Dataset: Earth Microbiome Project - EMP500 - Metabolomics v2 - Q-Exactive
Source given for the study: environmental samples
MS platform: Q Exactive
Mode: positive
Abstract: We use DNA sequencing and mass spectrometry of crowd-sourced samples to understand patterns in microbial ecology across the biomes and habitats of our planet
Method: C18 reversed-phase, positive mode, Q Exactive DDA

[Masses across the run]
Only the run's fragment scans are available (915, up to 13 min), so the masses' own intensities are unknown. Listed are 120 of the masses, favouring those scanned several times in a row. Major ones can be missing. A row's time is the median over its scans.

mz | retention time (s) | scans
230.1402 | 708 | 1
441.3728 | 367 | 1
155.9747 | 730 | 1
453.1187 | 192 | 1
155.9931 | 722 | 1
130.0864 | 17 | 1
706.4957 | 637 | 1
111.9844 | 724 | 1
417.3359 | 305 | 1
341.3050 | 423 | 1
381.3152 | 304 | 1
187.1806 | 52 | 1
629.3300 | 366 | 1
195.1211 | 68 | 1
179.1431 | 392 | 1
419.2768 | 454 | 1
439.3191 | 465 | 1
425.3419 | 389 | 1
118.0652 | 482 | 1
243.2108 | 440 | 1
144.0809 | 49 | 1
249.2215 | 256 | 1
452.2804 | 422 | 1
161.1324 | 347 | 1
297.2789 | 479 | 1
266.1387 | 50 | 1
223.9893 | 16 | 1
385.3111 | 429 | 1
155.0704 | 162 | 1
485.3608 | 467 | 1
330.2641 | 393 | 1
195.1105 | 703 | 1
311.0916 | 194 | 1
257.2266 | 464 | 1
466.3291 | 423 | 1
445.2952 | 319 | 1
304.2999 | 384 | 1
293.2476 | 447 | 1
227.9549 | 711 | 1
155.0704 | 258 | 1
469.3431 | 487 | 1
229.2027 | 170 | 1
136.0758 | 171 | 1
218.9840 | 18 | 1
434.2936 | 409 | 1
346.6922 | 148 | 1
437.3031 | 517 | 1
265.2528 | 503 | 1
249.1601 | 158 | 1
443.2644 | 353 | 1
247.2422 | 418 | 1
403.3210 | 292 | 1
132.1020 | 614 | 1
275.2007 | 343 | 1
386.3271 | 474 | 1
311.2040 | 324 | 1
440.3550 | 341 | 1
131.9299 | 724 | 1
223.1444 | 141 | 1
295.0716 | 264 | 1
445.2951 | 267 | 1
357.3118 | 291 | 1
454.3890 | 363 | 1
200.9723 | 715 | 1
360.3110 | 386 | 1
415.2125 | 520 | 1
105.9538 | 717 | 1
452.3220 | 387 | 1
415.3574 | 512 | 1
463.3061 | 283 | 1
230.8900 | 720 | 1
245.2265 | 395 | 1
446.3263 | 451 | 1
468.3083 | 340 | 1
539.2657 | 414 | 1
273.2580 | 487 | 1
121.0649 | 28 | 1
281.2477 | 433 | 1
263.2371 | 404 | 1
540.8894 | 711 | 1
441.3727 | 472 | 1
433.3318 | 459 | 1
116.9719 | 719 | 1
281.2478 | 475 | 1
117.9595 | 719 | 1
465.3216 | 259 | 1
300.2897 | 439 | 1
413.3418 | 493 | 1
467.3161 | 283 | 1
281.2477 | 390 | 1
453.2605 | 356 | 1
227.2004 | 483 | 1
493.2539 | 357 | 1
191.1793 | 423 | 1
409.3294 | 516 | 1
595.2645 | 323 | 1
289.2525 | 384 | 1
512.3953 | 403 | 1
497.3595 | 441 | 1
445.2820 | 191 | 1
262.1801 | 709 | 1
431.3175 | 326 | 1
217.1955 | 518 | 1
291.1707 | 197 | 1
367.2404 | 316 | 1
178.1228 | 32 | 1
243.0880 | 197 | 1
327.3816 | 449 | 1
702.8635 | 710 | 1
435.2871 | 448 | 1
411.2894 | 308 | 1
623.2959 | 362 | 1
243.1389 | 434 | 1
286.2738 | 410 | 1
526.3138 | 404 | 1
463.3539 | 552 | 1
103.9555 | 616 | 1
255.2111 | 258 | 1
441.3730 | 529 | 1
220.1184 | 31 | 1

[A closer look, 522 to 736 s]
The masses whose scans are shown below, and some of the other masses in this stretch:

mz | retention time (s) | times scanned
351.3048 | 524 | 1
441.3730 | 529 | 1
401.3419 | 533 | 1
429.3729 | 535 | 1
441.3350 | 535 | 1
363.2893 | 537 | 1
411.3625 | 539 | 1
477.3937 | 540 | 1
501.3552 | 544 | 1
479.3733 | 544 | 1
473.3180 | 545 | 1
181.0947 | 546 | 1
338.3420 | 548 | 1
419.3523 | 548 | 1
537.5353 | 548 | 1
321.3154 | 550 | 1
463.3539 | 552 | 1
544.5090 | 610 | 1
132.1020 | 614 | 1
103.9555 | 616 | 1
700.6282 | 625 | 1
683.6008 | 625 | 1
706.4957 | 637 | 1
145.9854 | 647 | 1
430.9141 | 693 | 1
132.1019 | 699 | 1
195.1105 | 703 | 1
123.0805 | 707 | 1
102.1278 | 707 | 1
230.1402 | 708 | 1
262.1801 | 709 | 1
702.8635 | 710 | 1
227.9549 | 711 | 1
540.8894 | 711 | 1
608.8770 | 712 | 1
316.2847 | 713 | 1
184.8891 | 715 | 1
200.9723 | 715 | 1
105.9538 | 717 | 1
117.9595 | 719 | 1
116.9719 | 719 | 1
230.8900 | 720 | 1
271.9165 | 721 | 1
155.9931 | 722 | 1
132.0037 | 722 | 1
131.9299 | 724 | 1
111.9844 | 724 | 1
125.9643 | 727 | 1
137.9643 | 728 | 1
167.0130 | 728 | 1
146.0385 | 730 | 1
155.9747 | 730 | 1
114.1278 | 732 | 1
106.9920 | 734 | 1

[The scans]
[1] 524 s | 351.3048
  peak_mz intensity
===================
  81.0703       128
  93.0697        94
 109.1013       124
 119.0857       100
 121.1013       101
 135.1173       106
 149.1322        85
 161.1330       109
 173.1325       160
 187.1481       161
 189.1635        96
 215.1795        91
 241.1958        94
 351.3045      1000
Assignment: Tentative composition C26H39+.
Fragment ions:
  81.0703: C6H9+
  93.0697: C7H9+
  109.1013: C8H13+
  119.0857: C9H11+
  135.1173: C10H15+
  149.1322: C11H17+
  161.1330: C12H17+
  173.1325: C13H17+
  187.1481: C14H19+
  189.1635: C14H21+
  215.1795: C16H23+
  241.1958: C18H25+
  351.3045: C26H39+ (precursor)

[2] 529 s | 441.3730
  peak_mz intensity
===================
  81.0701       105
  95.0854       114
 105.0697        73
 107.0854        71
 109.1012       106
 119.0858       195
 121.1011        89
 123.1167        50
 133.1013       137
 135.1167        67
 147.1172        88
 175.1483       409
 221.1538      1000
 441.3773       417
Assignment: The ion is C30H49O2+. Likely class: Prenol lipids.
Fragment ions:
  81.0701: C6H9+
  95.0854: C7H11+
  105.0697: C8H9+
  107.0854: C8H11+
  109.1012: C8H13+
  119.0858: C9H11+
  123.1167: C9H15+
  133.1013: C10H13+
  135.1167: C10H15+
  147.1172: C11H15+
  175.1483: C13H19+
  221.1538: C14H21O2+
  441.3773: C30H49O2+ (precursor)

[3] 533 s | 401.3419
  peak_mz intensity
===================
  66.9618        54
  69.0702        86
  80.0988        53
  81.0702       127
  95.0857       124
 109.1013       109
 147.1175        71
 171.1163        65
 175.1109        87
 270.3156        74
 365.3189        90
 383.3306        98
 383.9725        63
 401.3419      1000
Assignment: [M+H]+ of C27H44O2; a weak lead is 7-Oxocholesterol, CC(C)CCCC(C)C1CCC2C3C(=O)C=C4CC(O)CCC4(C)C3CCC12C or something close to it.
Structure candidates for C27H44O2 [M+H]+, most likely first:
  27% 7-Oxocholesterol, CC(C)CCCC(C)C1CCC2C3C(=O)C=C4CC(O)CCC4(C)C3CCC12C
  11% 7-Dehydrocholesterol 5,6-oxide, CC(C)CCCC(C)C1CCC2C3=CC4OC45CC(O)CCC5(C)C3CCC21C
  9% cholesta-5,7-dien-3beta,25-diol, CC(CCCC(C)(C)O)C1CCC2C3=CC=C4CC(O)CCC4(C)C3CCC21C
  8% CC(C)CCCC(C)C1CCC2C3C(C=O)=C4CC(O)CCC4(C)C3CCC12C
  7% CC(C)CCCC(C)C1CCC2C3CC(=O)C4C(=O)CCCC4(C)C3CCC12C
  38% none of these
Fragment ions:
  69.0702: C5H9+
  81.0702: C6H9+
  95.0857: C7H11+
  109.1013: C8H13+
  147.1175: C11H15+
  171.1163: C13H15+
  175.1109: C12H15O+
  383.3306: C27H43O+ loss of H2O
  401.3419: C27H45O2+ (precursor)

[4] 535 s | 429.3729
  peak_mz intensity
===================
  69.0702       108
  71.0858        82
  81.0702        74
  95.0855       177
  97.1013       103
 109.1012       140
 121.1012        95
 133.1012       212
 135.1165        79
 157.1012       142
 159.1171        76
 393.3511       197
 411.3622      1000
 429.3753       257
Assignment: C29H49O2+; most likely C29H48O2 as [M+H]+. No structure assigned.
Structure candidates for C29H48O2 [M+H]+, most likely first:
  6% 6alpha-hydroxystigmast-4-en-3-one, CCC(CCC(C)C1CCC2C3CC(O)C4=CC(=O)CCC4(C)C3CCC12C)C(C)C
  6% CCC(CCC(C)C1CCC2C3C(=O)C=C4CC(O)CCC4(C)C3CCC12C)C(C)C
  88% none of these
Fragment ions:
  69.0702: C5H9+
  71.0858: C5H11+
  81.0702: C6H9+
  95.0855: C7H11+
  97.1013: C7H13+
  109.1012: C8H13+
  133.1012: C10H13+
  135.1165: C10H15+
  157.1012: C12H13+
  159.1171: C12H15+
  393.3511: C29H45+ loss of 2 H2O
  411.3622: C29H47O+ loss of H2O
  429.3753: C29H49O2+ (precursor)

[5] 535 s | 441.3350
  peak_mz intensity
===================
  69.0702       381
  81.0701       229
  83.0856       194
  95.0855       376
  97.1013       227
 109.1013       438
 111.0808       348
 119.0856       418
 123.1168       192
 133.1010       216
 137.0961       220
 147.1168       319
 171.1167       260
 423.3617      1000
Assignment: Small ions: 171.1167 C13H15+, 147.1168 C11H15+, 137.0961 C9H13O+, 133.1010 C10H13+, 123.1168 C9H15+, 119.0856 C9H11+, 111.0808 C7H11O+, 109.1013 C8H13+, 97.1013 C7H13+, 95.0855 C7H11+, 83.0856 C6H11+, 81.0701 C6H9+, 69.0702 C5H9+. Formula: undetermined. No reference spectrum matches.

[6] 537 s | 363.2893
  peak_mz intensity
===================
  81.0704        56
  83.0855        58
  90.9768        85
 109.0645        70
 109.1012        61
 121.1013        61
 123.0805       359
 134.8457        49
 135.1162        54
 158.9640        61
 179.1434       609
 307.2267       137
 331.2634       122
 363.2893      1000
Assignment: The ion is C23H39O3+.
Fragment ions:
  81.0704: C6H9+
  83.0855: C6H11+
  109.0645: C7H9O+
  109.1012: C8H13+
  123.0805: C8H11O+
  135.1162: C10H15+
  179.1434: C12H19O+
  307.2267: C19H31O3+ loss of C4H8
  331.2634: C22H35O2+ loss of CH4O
  363.2893: C23H39O3+ (precursor)

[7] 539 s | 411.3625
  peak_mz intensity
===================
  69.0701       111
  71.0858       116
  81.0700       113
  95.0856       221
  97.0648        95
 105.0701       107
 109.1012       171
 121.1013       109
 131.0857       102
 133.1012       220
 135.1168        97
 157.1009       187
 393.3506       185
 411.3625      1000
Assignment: Appears at about the same time as scan 4, and together they fit one molecule, C29H48O2, as [M+H]+ there and [M+H-H2O]+ here. Going by this scan only: Small ions: 157.1009 C12H13+, 135.1168 C10H15+, 133.1012 C10H13+, 131.0857 C10H11+, 109.1012 C8H13+, 105.0701 C8H9+, 97.0648 C6H9O+, 95.0856 C7H11+, 81.0700 C6H9+, 71.0858 C5H11+, 69.0701 C5H9+. Formula: undetermined. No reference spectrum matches.

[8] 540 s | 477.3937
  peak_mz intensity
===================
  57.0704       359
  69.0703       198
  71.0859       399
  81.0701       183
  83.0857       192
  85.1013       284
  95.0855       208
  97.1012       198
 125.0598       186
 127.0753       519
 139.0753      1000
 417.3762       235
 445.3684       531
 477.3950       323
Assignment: The ion is C30H53O4+.
Fragment ions:
  57.0704: C4H9+
  69.0703: C5H9+
  71.0859: C5H11+
  81.0701: C6H9+
  83.0857: C6H11+
  85.1013: C6H13+
  95.0855: C7H11+
  97.1012: C7H13+
  125.0598: C7H9O2+
  127.0753: C7H11O2+
  139.0753: C8H11O2+
  445.3684: C29H49O3+ loss of CH4O
  477.3950: C30H53O4+ (precursor)

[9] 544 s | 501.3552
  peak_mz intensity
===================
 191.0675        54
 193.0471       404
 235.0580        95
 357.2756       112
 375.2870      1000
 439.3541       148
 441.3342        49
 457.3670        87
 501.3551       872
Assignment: Tentative composition C29H50NaO5+. This ion alone may not settle the call.
Fragment ions:
  191.0675: C9H12NaO3+
  193.0471: C8H10NaO4+
  235.0580: C10H12NaO5+
  357.2756: C22H38NaO2+
  375.2870: C22H40NaO3+
  439.3541: C28H48NaO2+ loss of CH2O3
  441.3342: C27H46NaO3+ loss of C2H4O2
  457.3670: C28H50NaO3+ loss of CO2
  501.3551: C29H50NaO5+ (precursor)

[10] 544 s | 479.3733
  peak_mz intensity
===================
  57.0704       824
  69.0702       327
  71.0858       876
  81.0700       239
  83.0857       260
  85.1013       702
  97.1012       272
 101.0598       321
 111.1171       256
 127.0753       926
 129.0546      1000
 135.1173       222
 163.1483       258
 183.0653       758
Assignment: Tentative composition C29H51O5+. A better scan would help confirm this.
Fragment ions:
  57.0704: C4H9+
  69.0702: C5H9+
  71.0858: C5H11+
  81.0700: C6H9+
  83.0857: C6H11+
  85.1013: C6H13+
  97.1012: C7H13+
  101.0598: C5H9O2+
  111.1171: C8H15+
  127.0753: C7H11O2+
  129.0546: C6H9O3+
  135.1173: C10H15+
  163.1483: C12H19+
  183.0653: C9H11O4+

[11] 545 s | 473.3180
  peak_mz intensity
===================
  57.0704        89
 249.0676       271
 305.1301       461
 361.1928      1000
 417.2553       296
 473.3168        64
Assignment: C29H46O3P+; most likely C29H45O3P as [M+H]+. No structure assigned.
Structure candidates for C29H45O3P [M+H]+, most likely first:
  25% CC(C)(C)c1ccc(OP(C)(=O)Oc2ccc(C(C)(C)C)cc2C(C)(C)C)c(C(C)(C)C)c1
  14% bis(2,4-ditert-butylphenyl) methyl phosphite, COP(Oc1ccc(C(C)(C)C)cc1C(C)(C)C)Oc1ccc(C(C)(C)C)cc1C(C)(C)C
  11% Cc1cc(C(C)(C)C)c(OP(O)Oc2ccc(C(C)(C)C)cc2C(C)(C)C)c(C(C)(C)C)c1
  50% none of these
Fragment ions:
  57.0704: C4H9+
  249.0676: C13H14O3P+
  305.1301: C17H22O3P+
  361.1928: C21H30O3P+
  417.2553: C25H38O3P+ loss of C4H8
  473.3168: C29H46O3P+ (precursor)

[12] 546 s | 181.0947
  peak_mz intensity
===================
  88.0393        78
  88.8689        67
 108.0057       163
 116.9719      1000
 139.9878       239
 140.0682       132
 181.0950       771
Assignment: Tentative composition C7H14N2NaO2+. Some main peaks are unassigned, so the spectrum may be mixed.

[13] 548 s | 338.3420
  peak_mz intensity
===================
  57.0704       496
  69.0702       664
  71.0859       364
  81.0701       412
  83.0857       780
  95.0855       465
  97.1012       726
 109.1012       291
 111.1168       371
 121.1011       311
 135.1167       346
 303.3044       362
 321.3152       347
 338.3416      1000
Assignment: C22H44NO+; most likely C22H43NO as [M+H]+. No structure assigned. Likely class: Fatty Acyls.
Fragment ions:
  57.0704: C4H9+
  69.0702: C5H9+
  71.0859: C5H11+
  81.0701: C6H9+
  83.0857: C6H11+
  95.0855: C7H11+
  97.1012: C7H13+
  109.1012: C8H13+
  111.1168: C8H15+
  135.1167: C10H15+
  303.3044: C22H39+ loss of H2O + NH3
  321.3152: C22H41O+ loss of NH3
  338.3416: C22H44NO+ (precursor)

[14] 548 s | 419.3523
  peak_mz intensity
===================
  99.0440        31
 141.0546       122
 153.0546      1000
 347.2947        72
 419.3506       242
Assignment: The ion is C27H47O3+.
Fragment ions:
  141.0546: C7H9O3+
  153.0546: C8H9O3+
  347.2947: C23H39O2+ loss of C4H8O
  419.3506: C27H47O3+ (precursor)

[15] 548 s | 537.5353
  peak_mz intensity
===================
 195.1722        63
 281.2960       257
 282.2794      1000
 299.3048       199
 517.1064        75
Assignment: [M+H]+ of C34H68N2O2; a weak lead is N-[2-(hexadecanoylamino)ethyl]hexadecanamide, CCCCCCCCCCCCCCCC(=O)NCCNC(=O)CCCCCCCCCCCCCCC or something close to it. Likely class: Fatty Acyls.
Structure candidates for C34H68N2O2 [M+H]+, most likely first:
  43% N-[2-(hexadecanoylamino)ethyl]hexadecanamide, CCCCCCCCCCCCCCCC(=O)NCCNC(=O)CCCCCCCCCCCCCCC
  57% none of these
Fragment ions:
  281.2960: C18H37N2+
  282.2794: C18H36NO+

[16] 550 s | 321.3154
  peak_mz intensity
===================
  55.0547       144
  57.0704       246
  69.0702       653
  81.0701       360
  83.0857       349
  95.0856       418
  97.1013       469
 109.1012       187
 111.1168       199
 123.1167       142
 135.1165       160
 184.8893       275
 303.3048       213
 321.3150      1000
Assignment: Elutes with scan 13, and the two masses fit one molecule, C22H43NO, as [M+H]+ there and [M+H-NH3]+ here. That would make the ion C22H41O+.
Fragment ions:
  55.0547: C4H7+
  57.0704: C4H9+
  69.0702: C5H9+
  81.0701: C6H9+
  83.0857: C6H11+
  95.0856: C7H11+
  97.1013: C7H13+
  109.1012: C8H13+
  111.1168: C8H15+
  123.1167: C9H15+
  135.1165: C10H15+
  303.3048: C22H39+ loss of H2O
  321.3150: C22H41O+ (precursor)

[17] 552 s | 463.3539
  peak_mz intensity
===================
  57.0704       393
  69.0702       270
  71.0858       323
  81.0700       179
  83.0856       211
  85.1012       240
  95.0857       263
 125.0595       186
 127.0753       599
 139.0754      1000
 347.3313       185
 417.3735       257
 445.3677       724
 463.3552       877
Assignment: Small ions: 127.0753 C7H11O2+, 125.0595 C7H9O2+, 95.0857 C7H11+, 85.1012 C6H13+, 83.0856 C6H11+, 81.0700 C6H9+, 71.0858 C5H11+, 69.0702 C5H9+, 57.0704 C4H9+. Formula: undetermined. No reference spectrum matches.

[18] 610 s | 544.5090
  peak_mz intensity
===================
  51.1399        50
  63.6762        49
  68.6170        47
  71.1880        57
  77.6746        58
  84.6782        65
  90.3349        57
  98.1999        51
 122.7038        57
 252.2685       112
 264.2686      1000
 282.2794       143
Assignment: Tentatively the lipid Cer 36:3;O2 (C36H67NO3, [M+H-H2O]+).
Fragment ions:
  252.2685: C17H34N+
  264.2686: C18H34N+
  282.2794: C18H36NO+

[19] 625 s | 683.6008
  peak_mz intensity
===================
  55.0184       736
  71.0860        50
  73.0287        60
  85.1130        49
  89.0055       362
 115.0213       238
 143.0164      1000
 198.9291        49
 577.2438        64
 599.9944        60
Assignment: Small ions: 73.0287 C3H5O2+, 71.0860 C5H11+, 55.0184 C3H3O+. Formula candidates: C42H83O4S+, score 0.13. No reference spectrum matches.

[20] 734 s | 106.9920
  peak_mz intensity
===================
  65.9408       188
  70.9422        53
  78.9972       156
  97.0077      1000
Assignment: Probably not a sample metabolite as such: aluminium adduct ion, AlCH4O4+.

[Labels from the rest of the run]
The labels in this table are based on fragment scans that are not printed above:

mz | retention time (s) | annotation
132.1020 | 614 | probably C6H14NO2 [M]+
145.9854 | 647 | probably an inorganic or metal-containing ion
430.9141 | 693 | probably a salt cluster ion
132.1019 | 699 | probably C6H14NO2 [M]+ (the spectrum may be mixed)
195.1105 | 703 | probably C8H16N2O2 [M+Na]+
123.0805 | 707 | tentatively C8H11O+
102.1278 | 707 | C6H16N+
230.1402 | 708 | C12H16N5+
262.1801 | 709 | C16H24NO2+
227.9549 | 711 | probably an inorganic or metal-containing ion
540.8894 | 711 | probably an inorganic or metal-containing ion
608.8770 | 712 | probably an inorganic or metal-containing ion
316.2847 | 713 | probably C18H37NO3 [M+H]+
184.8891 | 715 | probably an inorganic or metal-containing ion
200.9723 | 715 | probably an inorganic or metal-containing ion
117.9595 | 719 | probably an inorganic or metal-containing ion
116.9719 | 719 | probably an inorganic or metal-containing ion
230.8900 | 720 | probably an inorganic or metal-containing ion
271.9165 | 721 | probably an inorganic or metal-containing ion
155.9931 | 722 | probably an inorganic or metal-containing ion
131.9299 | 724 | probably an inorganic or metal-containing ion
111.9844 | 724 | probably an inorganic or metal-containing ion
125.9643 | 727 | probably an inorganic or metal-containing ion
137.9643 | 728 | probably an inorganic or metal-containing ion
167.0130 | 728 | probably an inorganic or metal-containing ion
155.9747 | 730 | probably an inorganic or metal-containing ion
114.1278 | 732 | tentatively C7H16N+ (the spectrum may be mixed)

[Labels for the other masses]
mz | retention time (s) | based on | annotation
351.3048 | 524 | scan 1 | tentatively C26H39+
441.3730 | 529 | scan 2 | C30H49O2+
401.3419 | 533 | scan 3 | tentatively 7-Oxocholesterol or an isomer, C27H44O2 [M+H]+
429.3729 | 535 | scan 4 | probably C29H48O2 [M+H]+
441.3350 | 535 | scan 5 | no label
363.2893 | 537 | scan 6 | C23H39O3+
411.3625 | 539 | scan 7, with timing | probably [M+H-H2O]+ of the molecule that gives 429.3729 (C29H48O2)
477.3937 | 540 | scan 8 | C30H53O4+
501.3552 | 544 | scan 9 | tentatively C29H50NaO5+
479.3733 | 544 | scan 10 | tentatively C29H51O5+
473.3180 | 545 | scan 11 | probably C29H45O3P [M+H]+
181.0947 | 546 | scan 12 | tentatively C7H14N2NaO2+ (the spectrum may be mixed)
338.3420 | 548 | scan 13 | probably C22H43NO [M+H]+
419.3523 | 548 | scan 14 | C27H47O3+
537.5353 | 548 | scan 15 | tentatively N-[2-(hexadecanoylamino)ethyl]hexadecanamide or an isomer, C34H68N2O2 [M+H]+, usually a lab contaminant
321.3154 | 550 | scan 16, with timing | probably [M+H-NH3]+ of the molecule that gives 338.3420 (C22H43NO)
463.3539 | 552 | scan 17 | no label
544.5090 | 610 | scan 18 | tentatively Cer 36:3;O2, C36H67NO3 [M+H-H2O]+
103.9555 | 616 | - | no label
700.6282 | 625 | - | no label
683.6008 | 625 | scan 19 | no label
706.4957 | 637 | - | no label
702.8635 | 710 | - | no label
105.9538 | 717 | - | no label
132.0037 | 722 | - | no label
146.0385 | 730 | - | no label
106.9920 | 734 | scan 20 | probably an aluminium adduct ion

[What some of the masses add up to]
- At 535 s, 2 masses probably come from one molecule, C29H48O2: 429.3729 [M+H]+ and 411.3625 [M+H-H2O]+.
- At 548 s, 2 masses probably come from one molecule, C22H43NO: 338.3420 [M+H]+ and 321.3154 [M+H-NH3]+.